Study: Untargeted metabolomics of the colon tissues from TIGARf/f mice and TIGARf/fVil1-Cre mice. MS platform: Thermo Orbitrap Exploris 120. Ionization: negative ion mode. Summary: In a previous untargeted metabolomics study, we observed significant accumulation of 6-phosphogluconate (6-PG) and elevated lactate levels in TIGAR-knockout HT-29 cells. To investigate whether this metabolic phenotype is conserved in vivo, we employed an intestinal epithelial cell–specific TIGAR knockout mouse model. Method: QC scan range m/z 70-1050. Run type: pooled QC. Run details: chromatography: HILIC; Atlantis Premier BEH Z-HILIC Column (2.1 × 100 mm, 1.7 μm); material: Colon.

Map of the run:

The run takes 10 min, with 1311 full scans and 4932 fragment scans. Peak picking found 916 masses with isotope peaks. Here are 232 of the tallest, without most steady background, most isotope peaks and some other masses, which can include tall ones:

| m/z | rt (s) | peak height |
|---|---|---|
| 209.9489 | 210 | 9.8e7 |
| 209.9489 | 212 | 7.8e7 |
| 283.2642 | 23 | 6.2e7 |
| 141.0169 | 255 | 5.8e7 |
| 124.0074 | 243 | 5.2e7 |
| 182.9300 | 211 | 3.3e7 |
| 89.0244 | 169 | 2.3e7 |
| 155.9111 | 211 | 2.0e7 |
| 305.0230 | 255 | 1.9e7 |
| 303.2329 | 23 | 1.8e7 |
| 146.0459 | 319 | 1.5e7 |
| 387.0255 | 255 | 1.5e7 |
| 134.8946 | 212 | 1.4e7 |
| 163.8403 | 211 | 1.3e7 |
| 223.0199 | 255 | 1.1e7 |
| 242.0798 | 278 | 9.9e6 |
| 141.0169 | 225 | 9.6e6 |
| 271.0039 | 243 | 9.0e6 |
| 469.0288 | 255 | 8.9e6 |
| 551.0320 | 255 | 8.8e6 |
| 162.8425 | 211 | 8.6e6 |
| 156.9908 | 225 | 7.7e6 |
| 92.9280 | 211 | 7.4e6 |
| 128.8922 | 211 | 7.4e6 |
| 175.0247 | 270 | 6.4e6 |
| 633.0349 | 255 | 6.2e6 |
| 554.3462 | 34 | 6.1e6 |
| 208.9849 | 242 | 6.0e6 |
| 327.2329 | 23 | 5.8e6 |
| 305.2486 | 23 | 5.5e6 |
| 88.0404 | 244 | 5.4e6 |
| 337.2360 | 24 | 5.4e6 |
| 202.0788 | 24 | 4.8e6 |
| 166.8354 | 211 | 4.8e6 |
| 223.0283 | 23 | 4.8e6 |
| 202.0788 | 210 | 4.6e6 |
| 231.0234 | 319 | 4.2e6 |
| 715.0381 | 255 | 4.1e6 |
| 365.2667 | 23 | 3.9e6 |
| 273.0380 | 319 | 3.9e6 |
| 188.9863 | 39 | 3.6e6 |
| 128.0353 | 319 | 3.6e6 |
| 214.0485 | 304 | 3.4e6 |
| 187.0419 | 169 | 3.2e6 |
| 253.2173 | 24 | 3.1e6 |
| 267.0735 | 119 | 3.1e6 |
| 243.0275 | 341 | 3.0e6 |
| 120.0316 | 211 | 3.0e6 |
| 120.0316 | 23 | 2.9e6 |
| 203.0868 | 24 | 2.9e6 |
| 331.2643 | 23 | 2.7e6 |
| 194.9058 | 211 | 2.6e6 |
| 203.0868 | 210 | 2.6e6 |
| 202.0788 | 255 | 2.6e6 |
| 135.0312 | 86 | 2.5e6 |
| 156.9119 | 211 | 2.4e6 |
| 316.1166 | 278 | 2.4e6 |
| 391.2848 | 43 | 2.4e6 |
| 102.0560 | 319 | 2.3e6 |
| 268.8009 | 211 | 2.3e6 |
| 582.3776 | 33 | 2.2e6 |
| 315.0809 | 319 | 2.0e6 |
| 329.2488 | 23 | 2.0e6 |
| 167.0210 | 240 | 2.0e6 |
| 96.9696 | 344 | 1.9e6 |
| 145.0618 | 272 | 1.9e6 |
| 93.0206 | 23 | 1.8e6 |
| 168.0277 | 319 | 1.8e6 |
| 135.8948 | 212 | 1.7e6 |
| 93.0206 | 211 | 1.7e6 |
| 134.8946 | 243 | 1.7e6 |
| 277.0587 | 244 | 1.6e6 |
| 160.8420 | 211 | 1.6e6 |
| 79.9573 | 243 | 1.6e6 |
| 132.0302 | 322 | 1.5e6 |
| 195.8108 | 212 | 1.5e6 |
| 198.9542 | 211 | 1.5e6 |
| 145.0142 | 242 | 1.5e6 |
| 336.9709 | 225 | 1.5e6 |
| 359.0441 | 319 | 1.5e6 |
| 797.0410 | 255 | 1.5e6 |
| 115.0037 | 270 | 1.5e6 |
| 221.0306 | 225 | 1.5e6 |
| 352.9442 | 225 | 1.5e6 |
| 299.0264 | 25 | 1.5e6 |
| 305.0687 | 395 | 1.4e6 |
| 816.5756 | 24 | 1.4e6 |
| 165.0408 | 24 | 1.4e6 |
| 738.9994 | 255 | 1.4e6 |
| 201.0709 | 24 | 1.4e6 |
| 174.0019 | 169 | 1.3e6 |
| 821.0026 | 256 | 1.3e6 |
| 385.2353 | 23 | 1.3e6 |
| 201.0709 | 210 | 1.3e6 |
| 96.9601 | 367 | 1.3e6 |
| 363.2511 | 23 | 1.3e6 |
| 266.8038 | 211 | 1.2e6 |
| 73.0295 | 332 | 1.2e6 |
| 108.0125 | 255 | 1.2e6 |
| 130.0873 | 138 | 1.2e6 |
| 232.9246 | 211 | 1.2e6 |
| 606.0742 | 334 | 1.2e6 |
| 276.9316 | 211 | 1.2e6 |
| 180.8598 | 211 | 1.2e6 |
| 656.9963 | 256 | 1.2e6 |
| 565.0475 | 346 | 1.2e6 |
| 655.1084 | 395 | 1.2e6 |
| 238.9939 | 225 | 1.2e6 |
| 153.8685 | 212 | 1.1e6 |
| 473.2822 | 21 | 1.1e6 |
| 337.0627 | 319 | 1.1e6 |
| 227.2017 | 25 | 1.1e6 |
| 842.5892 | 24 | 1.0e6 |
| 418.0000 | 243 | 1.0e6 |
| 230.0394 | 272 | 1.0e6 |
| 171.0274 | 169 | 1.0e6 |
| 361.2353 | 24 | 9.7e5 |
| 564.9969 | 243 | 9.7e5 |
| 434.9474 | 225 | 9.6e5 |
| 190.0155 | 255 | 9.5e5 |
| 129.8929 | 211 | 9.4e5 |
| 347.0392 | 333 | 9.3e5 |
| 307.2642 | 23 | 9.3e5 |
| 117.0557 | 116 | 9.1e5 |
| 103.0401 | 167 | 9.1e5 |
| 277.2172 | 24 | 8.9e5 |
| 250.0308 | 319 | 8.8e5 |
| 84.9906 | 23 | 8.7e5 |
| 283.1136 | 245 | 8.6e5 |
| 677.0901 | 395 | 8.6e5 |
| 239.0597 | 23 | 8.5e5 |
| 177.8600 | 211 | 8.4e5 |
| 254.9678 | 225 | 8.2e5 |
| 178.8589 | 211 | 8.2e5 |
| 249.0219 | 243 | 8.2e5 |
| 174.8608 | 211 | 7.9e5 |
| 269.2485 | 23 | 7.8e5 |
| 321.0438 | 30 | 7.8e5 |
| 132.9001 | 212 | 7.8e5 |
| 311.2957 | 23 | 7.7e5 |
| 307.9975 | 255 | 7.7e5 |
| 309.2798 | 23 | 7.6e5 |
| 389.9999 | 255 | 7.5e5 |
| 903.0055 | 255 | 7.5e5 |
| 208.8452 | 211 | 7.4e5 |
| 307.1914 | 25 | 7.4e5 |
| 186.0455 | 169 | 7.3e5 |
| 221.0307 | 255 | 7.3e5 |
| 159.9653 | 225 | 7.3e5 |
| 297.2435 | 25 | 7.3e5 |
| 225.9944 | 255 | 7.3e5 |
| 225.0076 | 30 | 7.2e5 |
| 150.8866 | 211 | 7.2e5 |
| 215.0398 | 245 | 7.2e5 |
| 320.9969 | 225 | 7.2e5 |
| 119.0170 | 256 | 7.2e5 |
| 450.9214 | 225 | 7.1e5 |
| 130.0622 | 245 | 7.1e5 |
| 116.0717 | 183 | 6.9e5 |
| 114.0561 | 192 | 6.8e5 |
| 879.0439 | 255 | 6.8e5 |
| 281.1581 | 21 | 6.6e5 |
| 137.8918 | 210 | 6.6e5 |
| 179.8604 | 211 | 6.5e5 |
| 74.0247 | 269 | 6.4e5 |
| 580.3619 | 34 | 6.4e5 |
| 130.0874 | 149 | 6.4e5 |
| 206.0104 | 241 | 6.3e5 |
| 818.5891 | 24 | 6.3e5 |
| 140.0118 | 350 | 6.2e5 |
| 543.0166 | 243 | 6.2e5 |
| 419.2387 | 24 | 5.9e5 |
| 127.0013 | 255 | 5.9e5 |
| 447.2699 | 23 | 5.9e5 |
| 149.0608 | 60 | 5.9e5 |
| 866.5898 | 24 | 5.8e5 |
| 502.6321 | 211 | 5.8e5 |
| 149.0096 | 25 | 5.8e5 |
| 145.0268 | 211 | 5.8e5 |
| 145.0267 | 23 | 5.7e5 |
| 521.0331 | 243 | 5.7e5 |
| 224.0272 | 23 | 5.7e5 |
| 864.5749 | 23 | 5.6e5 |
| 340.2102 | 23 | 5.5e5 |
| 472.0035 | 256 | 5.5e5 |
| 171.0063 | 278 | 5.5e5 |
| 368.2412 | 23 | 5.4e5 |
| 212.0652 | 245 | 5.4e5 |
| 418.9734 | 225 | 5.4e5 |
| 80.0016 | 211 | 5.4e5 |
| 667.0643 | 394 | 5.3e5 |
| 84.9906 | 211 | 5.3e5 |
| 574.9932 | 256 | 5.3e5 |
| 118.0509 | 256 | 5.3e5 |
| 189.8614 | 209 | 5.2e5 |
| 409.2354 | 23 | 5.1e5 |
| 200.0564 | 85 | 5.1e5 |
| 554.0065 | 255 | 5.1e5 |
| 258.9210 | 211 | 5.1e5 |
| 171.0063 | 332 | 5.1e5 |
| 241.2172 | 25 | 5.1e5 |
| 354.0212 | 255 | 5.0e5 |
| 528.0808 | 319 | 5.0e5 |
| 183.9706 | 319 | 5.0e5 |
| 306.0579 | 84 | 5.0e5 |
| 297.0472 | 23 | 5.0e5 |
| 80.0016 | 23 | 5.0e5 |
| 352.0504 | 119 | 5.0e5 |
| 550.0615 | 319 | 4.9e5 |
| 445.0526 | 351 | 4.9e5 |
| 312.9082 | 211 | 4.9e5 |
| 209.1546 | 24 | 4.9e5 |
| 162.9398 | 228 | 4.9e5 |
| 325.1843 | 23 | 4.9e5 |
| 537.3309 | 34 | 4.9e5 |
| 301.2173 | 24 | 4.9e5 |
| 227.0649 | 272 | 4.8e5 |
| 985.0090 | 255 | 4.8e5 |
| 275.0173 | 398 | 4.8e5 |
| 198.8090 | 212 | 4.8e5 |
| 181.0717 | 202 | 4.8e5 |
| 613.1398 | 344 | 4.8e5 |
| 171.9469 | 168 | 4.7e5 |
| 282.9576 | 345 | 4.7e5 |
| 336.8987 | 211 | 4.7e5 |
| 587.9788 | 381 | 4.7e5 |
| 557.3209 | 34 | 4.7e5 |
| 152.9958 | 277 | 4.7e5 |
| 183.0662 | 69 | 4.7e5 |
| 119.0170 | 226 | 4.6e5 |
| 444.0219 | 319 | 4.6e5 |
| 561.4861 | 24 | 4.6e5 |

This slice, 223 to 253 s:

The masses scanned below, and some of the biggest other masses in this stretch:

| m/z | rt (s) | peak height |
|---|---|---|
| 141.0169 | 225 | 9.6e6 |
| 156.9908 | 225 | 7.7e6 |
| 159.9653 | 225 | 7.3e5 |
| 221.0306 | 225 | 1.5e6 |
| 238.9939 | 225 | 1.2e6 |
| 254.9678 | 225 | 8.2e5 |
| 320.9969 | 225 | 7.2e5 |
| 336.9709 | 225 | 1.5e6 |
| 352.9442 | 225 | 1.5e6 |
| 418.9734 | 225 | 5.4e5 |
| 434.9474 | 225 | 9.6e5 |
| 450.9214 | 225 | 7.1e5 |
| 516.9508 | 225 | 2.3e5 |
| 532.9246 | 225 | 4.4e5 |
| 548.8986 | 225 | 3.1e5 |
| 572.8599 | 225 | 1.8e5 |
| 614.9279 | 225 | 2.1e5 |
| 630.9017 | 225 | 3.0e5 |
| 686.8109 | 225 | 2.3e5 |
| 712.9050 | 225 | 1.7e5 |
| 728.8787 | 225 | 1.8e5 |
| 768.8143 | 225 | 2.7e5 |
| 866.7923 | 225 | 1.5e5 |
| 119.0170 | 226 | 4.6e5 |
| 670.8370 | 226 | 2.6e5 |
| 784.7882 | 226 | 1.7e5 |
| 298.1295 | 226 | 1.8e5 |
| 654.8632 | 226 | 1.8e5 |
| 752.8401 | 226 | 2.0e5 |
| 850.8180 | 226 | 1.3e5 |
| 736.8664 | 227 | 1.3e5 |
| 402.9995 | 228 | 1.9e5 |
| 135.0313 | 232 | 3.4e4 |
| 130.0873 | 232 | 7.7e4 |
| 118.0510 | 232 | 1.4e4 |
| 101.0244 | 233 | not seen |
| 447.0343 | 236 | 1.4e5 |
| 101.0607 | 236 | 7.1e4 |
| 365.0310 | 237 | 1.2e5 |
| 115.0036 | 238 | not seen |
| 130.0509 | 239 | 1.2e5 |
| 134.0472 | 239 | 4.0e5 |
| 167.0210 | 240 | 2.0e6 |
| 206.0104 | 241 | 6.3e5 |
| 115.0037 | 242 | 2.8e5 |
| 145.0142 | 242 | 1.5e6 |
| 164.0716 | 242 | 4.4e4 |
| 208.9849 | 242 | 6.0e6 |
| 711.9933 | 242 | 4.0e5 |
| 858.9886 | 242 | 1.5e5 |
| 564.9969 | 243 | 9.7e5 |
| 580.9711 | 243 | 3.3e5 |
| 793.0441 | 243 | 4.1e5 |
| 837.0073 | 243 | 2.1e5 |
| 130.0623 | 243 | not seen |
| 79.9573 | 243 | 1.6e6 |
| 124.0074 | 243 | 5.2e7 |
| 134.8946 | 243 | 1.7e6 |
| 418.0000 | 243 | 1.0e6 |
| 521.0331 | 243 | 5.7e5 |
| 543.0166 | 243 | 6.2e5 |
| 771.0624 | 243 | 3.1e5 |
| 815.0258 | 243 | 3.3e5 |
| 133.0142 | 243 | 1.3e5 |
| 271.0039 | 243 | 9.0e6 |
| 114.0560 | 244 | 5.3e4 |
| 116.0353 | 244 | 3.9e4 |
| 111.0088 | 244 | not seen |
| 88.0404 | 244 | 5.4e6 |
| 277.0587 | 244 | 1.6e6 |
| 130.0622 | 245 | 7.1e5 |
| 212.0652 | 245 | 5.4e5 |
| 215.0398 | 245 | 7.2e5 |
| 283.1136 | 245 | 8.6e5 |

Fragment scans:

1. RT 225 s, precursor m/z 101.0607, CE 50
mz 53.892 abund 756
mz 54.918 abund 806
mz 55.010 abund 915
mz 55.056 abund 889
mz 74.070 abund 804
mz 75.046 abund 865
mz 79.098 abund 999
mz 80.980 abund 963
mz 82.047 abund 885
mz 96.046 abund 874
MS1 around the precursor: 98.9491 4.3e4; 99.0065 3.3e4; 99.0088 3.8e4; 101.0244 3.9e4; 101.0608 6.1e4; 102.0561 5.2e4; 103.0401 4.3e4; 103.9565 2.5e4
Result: The ion is C5H9O2-. A better scan would help confirm this. Some main peaks are unassigned, so the spectrum may be mixed.

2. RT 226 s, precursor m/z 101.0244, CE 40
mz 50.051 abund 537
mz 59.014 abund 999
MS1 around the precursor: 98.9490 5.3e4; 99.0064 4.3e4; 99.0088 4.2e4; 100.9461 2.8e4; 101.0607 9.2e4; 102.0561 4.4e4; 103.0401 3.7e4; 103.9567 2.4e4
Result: Best ion formula, uncertain: C4H5O3-. Estimated probability 0.64.
Peak formulas, by exact mass: 59.014: C2H3O2-

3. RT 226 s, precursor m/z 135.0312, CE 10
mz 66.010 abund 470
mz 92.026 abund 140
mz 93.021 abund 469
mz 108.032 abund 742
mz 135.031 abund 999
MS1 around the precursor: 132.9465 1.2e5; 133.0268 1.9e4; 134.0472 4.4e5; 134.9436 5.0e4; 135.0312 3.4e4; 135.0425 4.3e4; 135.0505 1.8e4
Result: The ion is C5H3N4O-. Estimated probability 1.00. The spectrum may be mixed.
Peak formulas, by exact mass: 135.031: precursor; 92.026: C4H2N3-

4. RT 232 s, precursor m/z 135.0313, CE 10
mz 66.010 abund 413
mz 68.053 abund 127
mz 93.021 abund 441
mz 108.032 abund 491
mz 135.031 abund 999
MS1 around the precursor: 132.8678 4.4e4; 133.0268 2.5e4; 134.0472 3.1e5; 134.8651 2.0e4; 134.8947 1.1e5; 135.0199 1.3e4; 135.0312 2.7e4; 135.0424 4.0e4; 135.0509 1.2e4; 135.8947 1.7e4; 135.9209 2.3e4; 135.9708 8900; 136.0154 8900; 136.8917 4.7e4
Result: The ion is C5H3N4O-. Estimated probability 1.00. The spectrum may be mixed.

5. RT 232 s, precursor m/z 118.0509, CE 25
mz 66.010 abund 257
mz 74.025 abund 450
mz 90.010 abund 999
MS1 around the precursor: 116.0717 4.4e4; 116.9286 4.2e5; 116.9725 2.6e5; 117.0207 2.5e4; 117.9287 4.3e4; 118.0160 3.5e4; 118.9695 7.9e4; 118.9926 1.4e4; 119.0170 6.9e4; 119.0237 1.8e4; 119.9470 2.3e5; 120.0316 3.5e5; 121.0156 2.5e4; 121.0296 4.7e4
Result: The ion is C4H8NO3-.

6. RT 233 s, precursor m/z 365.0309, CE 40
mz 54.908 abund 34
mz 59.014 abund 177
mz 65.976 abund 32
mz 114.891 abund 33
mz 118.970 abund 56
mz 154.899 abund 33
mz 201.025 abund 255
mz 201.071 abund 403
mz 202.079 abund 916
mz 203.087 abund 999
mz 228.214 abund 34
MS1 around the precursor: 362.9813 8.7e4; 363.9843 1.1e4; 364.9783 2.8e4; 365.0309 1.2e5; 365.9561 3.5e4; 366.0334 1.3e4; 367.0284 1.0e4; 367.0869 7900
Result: Ranked ion formulas (unconfirmed): C20H13O3S2-, score 0.13. Fragments with one fitting formula: 59.014 C2H3O2-.

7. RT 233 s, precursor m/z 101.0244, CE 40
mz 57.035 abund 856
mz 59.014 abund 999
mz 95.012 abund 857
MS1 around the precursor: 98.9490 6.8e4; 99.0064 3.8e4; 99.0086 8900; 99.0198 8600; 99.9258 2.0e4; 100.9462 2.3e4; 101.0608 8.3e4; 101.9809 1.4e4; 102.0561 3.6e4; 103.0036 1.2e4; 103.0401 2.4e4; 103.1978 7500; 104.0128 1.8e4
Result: C4H5O3-; most likely C4H6O3 as [M-H]-. No structure assigned. Estimated probability 0.93.
Chance of each structure for C4H6O3 [M-H]-: 3-hydroxybut-2-enoic acid, CC(O)=CC(=O)O (0.28); 4-hydroxy-4-methyloxetan-2-one, CC1(O)CC(=O)O1 (0.09); 3-hydroxybut-3-enoic Acid, C=C(O)CC(=O)O (0.08); Acetic anhydride, CC(=O)OC(C)=O (0.05); none of these (0.50)
Peak formulas, by exact mass: 59.014: C2H3O2-; 57.035: C3H5O-

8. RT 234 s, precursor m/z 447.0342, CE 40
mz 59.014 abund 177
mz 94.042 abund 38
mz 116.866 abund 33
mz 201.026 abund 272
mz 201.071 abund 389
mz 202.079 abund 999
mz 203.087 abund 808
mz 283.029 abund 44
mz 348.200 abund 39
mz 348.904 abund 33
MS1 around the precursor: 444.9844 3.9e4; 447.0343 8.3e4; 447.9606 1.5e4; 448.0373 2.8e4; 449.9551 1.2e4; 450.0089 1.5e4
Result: Fragments with one fitting formula: 59.014 C2H3O2-.

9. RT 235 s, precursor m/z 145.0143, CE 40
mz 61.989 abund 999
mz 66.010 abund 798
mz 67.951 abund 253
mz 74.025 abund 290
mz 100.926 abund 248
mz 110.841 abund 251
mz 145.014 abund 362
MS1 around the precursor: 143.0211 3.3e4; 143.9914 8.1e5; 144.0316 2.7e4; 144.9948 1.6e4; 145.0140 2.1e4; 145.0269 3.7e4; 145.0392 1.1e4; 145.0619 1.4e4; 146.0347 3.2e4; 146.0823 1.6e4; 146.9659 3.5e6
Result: Best ion formula, uncertain: C5H5O5-. A better scan would help confirm this. The spectrum may be mixed.

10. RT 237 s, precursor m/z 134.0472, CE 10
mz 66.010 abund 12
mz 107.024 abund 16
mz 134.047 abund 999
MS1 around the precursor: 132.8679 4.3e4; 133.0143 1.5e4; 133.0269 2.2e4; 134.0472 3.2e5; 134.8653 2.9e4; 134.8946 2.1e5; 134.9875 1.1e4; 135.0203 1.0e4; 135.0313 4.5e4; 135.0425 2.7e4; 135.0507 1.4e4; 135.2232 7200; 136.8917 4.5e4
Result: The ion is C5H4N5-. Estimated probability 1.00.

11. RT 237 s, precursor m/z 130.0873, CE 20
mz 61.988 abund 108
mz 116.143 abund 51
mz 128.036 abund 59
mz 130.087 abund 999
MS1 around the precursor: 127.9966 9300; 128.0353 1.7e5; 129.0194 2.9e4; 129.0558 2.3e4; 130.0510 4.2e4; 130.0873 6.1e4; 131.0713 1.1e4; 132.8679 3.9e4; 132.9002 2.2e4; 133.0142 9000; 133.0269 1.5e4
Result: The ion is C6H12NO2-.

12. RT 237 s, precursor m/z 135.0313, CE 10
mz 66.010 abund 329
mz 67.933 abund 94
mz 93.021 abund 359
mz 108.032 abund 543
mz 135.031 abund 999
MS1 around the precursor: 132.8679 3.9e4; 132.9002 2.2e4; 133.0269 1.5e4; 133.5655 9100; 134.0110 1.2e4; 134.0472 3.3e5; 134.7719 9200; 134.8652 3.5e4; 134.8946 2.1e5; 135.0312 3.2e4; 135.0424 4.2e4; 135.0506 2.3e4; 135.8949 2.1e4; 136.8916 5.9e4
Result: The ion is C5H3N4O-. Estimated probability 1.00. The spectrum may be mixed.

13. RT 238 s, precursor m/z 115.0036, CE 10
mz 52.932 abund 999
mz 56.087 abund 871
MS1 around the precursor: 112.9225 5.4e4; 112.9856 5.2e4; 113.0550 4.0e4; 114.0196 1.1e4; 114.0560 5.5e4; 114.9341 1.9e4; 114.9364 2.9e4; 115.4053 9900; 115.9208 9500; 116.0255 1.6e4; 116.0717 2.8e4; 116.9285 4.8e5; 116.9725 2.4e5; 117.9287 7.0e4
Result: The ion is C4H3O4-. This ion alone may not settle the call.

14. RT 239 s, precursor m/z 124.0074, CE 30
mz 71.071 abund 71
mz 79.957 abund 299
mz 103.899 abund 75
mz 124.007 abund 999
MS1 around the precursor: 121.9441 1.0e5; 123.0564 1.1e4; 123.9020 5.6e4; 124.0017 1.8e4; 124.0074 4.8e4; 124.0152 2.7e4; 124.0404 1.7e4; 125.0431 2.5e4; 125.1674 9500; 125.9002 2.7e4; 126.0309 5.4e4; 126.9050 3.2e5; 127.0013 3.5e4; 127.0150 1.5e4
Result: C2H6NO3S-; most likely C2H7NO3S as [M-H]-. No structure assigned. Estimated probability 0.94.
Chance of each structure for C2H7NO3S [M-H]-: Taurine, NCCS(=O)(=O)O (0.49); dimethylsulfamic acid, CN(C)S(=O)(=O)O (0.04); N-hydroxyethanesulfonimidic acid, CCS(=O)(O)=NO (0.03); none of these (0.44)

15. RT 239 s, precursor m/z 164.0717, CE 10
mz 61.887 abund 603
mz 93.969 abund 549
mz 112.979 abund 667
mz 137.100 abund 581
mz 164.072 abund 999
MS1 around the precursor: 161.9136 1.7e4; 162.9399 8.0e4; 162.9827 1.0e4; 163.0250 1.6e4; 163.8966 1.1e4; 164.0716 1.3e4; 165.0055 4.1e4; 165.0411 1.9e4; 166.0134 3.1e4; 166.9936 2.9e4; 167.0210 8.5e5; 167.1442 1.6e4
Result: Best ion formula, uncertain: C9H10NO2-. Some main peaks are unassigned, so the spectrum may be mixed.

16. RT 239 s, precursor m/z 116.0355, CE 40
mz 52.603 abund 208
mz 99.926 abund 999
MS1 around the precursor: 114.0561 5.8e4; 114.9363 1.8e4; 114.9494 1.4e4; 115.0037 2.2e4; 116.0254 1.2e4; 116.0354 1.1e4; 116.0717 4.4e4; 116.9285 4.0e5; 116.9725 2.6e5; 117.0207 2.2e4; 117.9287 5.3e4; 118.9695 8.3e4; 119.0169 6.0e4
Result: The ion is C4H6NO3-. A better scan would help confirm this. The spectrum may be mixed.

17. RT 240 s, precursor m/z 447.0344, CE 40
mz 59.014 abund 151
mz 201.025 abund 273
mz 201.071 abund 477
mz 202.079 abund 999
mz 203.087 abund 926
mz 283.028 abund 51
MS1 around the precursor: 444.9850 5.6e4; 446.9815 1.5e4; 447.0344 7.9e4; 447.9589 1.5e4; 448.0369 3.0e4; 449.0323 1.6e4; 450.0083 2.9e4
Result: Ranked ion formulas (unconfirmed): C17H12N4O9P-, score 0.16. Fragments with one fitting formula: 59.014 C2H3O2-.

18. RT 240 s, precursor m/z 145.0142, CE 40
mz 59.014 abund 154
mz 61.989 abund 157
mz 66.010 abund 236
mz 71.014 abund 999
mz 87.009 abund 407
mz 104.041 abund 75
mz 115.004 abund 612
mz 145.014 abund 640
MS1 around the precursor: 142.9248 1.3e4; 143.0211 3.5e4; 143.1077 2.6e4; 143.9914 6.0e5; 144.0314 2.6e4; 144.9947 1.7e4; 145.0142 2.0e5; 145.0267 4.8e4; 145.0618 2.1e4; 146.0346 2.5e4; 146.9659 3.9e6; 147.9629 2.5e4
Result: The ion is C5H5O5-. Estimated probability 1.00.
Peak formulas, by exact mass: 145.014: precursor; 115.004: C4H3O4-; 87.009: C3H3O3-; 71.014: C3H3O2-; 59.014: C2H3O2-

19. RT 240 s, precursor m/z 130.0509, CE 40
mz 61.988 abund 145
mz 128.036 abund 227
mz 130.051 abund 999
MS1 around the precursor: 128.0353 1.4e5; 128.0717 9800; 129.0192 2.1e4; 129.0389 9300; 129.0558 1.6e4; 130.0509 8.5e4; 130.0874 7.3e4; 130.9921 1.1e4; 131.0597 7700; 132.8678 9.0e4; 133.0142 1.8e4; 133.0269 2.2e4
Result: The ion is C5H8NO3-. A better scan would help confirm this.

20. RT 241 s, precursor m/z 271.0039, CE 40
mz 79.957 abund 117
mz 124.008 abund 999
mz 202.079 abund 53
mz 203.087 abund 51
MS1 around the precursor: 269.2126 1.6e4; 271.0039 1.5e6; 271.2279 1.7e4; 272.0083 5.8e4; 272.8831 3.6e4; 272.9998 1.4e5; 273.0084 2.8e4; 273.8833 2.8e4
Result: Comes out with scan 14, and together they fit one molecule, C2H7NO3S, as [M-H]- there and [2M+Na-2H]- here. The ion is then C4H12N2NaO6S2-.
Peak formulas, by exact mass: 124.008: C2H6NO3S-

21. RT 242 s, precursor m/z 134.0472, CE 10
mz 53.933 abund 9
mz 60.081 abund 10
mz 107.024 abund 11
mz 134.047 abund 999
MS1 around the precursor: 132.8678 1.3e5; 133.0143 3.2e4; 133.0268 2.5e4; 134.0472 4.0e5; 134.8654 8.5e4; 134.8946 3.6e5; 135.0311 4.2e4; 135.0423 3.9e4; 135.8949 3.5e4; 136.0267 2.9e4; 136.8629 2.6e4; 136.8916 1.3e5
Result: The ion is C5H4N5-.

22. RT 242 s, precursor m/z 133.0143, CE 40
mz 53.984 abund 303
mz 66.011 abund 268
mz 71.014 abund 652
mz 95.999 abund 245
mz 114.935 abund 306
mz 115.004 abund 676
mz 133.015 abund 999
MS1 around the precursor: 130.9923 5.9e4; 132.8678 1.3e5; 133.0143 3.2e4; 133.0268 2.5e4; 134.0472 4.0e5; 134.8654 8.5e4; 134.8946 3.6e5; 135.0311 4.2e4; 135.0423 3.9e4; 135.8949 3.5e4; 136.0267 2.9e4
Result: The ion is C4H5O5-. Estimated probability 1.00.
Peak formulas, by exact mass: 133.015: precursor; 115.004: C4H3O4-; 71.014: C3H3O2-

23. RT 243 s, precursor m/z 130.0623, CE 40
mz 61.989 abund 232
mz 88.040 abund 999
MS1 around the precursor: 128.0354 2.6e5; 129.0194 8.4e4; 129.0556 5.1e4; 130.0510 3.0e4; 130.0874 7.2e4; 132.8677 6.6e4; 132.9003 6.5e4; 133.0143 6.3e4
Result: The ion is C4H8N3O2-. Estimated probability 1.00. Class: Carboxylic acids and derivatives.
Peak formulas, by exact mass: 88.040: C3H6NO2-

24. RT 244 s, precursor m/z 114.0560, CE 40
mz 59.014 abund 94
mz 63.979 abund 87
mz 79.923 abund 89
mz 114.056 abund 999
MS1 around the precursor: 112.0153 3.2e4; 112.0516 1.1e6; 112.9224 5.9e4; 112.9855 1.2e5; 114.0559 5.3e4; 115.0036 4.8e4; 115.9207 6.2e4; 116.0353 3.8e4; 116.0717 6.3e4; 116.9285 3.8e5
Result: C5H8NO2-; most likely C5H9NO2 as [M-H]-. No structure assigned.

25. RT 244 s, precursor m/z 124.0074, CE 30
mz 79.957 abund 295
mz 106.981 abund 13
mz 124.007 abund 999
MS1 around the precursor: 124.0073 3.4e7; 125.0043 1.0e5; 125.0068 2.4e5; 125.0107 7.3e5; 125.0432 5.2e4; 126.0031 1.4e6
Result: Taurine, NCCS(=O)(=O)O; C2H7NO3S, [M-H]-. No standard was run. Estimated probability 0.97.
Chance of each structure for C2H7NO3S [M-H]-: Taurine, NCCS(=O)(=O)O (0.97); none of these (0.03)
Peak formulas, by exact mass: 124.007: precursor; 106.981: C2H3O3S-

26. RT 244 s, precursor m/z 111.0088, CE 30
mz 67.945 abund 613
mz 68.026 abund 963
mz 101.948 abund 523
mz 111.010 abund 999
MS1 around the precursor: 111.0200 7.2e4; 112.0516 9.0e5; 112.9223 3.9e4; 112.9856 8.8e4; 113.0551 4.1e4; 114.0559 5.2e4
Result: Best ion formula, uncertain: C5H3O3-.

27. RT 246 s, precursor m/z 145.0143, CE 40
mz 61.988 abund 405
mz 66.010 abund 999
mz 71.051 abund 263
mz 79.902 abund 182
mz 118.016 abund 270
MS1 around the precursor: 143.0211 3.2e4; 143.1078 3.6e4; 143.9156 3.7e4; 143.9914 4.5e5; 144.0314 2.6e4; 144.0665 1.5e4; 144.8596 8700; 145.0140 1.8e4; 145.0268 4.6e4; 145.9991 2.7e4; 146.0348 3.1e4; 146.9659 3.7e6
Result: Best ion formula, uncertain: C5H5O5-. The spectrum may be mixed.

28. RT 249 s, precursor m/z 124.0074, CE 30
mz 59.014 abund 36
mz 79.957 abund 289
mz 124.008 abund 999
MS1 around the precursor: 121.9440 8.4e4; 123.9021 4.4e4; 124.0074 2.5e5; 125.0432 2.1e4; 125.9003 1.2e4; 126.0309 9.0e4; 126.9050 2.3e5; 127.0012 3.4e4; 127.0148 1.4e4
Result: C2H6NO3S-; most likely C2H7NO3S as [M-H]-. No structure assigned. Estimated probability 0.99.
Chance of each structure for C2H7NO3S [M-H]-: Taurine, NCCS(=O)(=O)O (0.13); dimethylsulfamic acid, CN(C)S(=O)(=O)O (0.07); none of these (0.80)
Peak formulas, by exact mass: 124.008: precursor; 59.014: C2H3O2-

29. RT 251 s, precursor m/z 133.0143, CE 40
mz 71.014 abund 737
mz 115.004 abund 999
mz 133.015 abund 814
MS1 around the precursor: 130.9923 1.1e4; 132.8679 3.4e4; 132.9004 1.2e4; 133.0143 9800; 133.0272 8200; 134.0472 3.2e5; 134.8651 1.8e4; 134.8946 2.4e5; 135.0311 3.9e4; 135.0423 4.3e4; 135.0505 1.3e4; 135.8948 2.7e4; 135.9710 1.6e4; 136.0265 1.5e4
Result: The ion is C4H5O5-. Estimated probability 1.00.
Peak formulas, by exact mass: 133.015: precursor; 115.004: C4H3O4-; 71.014: C3H3O2-

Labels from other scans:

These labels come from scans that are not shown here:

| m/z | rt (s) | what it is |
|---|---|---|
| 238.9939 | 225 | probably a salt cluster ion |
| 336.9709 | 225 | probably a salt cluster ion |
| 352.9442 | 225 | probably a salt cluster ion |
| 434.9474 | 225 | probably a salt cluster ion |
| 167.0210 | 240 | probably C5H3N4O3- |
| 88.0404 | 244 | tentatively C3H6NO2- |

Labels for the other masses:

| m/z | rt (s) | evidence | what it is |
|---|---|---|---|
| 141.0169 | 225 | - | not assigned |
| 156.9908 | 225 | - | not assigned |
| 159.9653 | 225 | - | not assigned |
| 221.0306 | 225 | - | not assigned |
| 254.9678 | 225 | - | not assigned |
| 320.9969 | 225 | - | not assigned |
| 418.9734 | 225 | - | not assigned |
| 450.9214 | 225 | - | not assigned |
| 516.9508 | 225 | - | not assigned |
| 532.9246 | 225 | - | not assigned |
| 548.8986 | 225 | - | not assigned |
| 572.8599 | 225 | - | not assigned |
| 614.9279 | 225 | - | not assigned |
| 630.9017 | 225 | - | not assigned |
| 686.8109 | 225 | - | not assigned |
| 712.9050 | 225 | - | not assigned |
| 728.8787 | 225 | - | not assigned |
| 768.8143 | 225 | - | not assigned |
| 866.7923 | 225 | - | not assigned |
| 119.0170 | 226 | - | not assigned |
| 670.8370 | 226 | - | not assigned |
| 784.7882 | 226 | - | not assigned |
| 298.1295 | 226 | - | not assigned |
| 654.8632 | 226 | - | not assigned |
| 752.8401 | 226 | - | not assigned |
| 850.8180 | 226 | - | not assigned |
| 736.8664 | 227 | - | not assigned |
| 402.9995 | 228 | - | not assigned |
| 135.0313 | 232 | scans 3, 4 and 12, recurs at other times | C5H3N4O- (the spectrum may be mixed) (perhaps background, or a peak's tail) |
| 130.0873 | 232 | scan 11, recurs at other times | probably C6H12NO2- (perhaps background, or a peak's tail) |
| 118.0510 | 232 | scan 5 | probably C4H8NO3- |
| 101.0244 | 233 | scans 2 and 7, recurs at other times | probably C4H6O3 [M-H]- (not in the survey scan, so doubtful) (perhaps background, or a peak's tail) |
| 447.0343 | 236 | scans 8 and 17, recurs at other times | not assigned (perhaps background, or a peak's tail) |
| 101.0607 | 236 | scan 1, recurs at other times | probably C5H9O2- (the spectrum may be mixed) (perhaps background, or a peak's tail) |
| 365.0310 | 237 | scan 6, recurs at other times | not assigned (perhaps background, or a peak's tail) |
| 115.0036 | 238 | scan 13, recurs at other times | probably C4H3O4- (not in the survey scan, so doubtful) (perhaps background, or a peak's tail) |
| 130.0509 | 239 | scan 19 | probably C5H8NO3- |
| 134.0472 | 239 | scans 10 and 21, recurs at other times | C5H4N5- (perhaps background, or a peak's tail) |
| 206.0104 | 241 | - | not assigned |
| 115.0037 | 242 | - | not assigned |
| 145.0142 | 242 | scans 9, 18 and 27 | tentatively C5H5O5- (the spectrum may be mixed) |
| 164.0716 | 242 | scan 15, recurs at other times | tentatively C9H10NO2- (the spectrum may be mixed) (perhaps background, or a peak's tail) |
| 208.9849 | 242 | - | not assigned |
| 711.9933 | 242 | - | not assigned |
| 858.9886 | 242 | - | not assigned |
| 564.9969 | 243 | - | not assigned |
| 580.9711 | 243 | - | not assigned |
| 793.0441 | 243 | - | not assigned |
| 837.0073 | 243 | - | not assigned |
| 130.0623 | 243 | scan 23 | C4H8N3O2- (not in the survey scan, so doubtful) |
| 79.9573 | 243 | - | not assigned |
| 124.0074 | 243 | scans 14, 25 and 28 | Taurine, C2H7NO3S [M-H]- |
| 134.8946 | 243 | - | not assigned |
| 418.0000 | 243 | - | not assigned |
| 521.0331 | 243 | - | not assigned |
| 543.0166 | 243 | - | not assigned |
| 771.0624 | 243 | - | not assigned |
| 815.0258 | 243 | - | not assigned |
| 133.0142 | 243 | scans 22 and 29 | C4H5O5- |
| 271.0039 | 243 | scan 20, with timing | probably [2M+Na-2H]- of the molecule that gives 124.0074 (Taurine) |
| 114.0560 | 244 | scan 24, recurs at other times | probably C5H9NO2 [M-H]- (perhaps background, or a peak's tail) |
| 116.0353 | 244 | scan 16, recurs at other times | probably C4H6NO3- (the spectrum may be mixed) (perhaps background, or a peak's tail) |
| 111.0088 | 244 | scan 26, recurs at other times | tentatively C5H3O3- (not in the survey scan, so doubtful) (perhaps background, or a peak's tail) |
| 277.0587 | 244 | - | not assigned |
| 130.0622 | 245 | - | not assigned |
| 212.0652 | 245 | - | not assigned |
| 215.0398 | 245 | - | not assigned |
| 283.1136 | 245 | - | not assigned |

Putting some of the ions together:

- At 243 s, 2 masses probably come from one molecule, Taurine (C2H7NO3S): 124.0074 [M-H]- and 271.0039 [2M+Na-2H]-.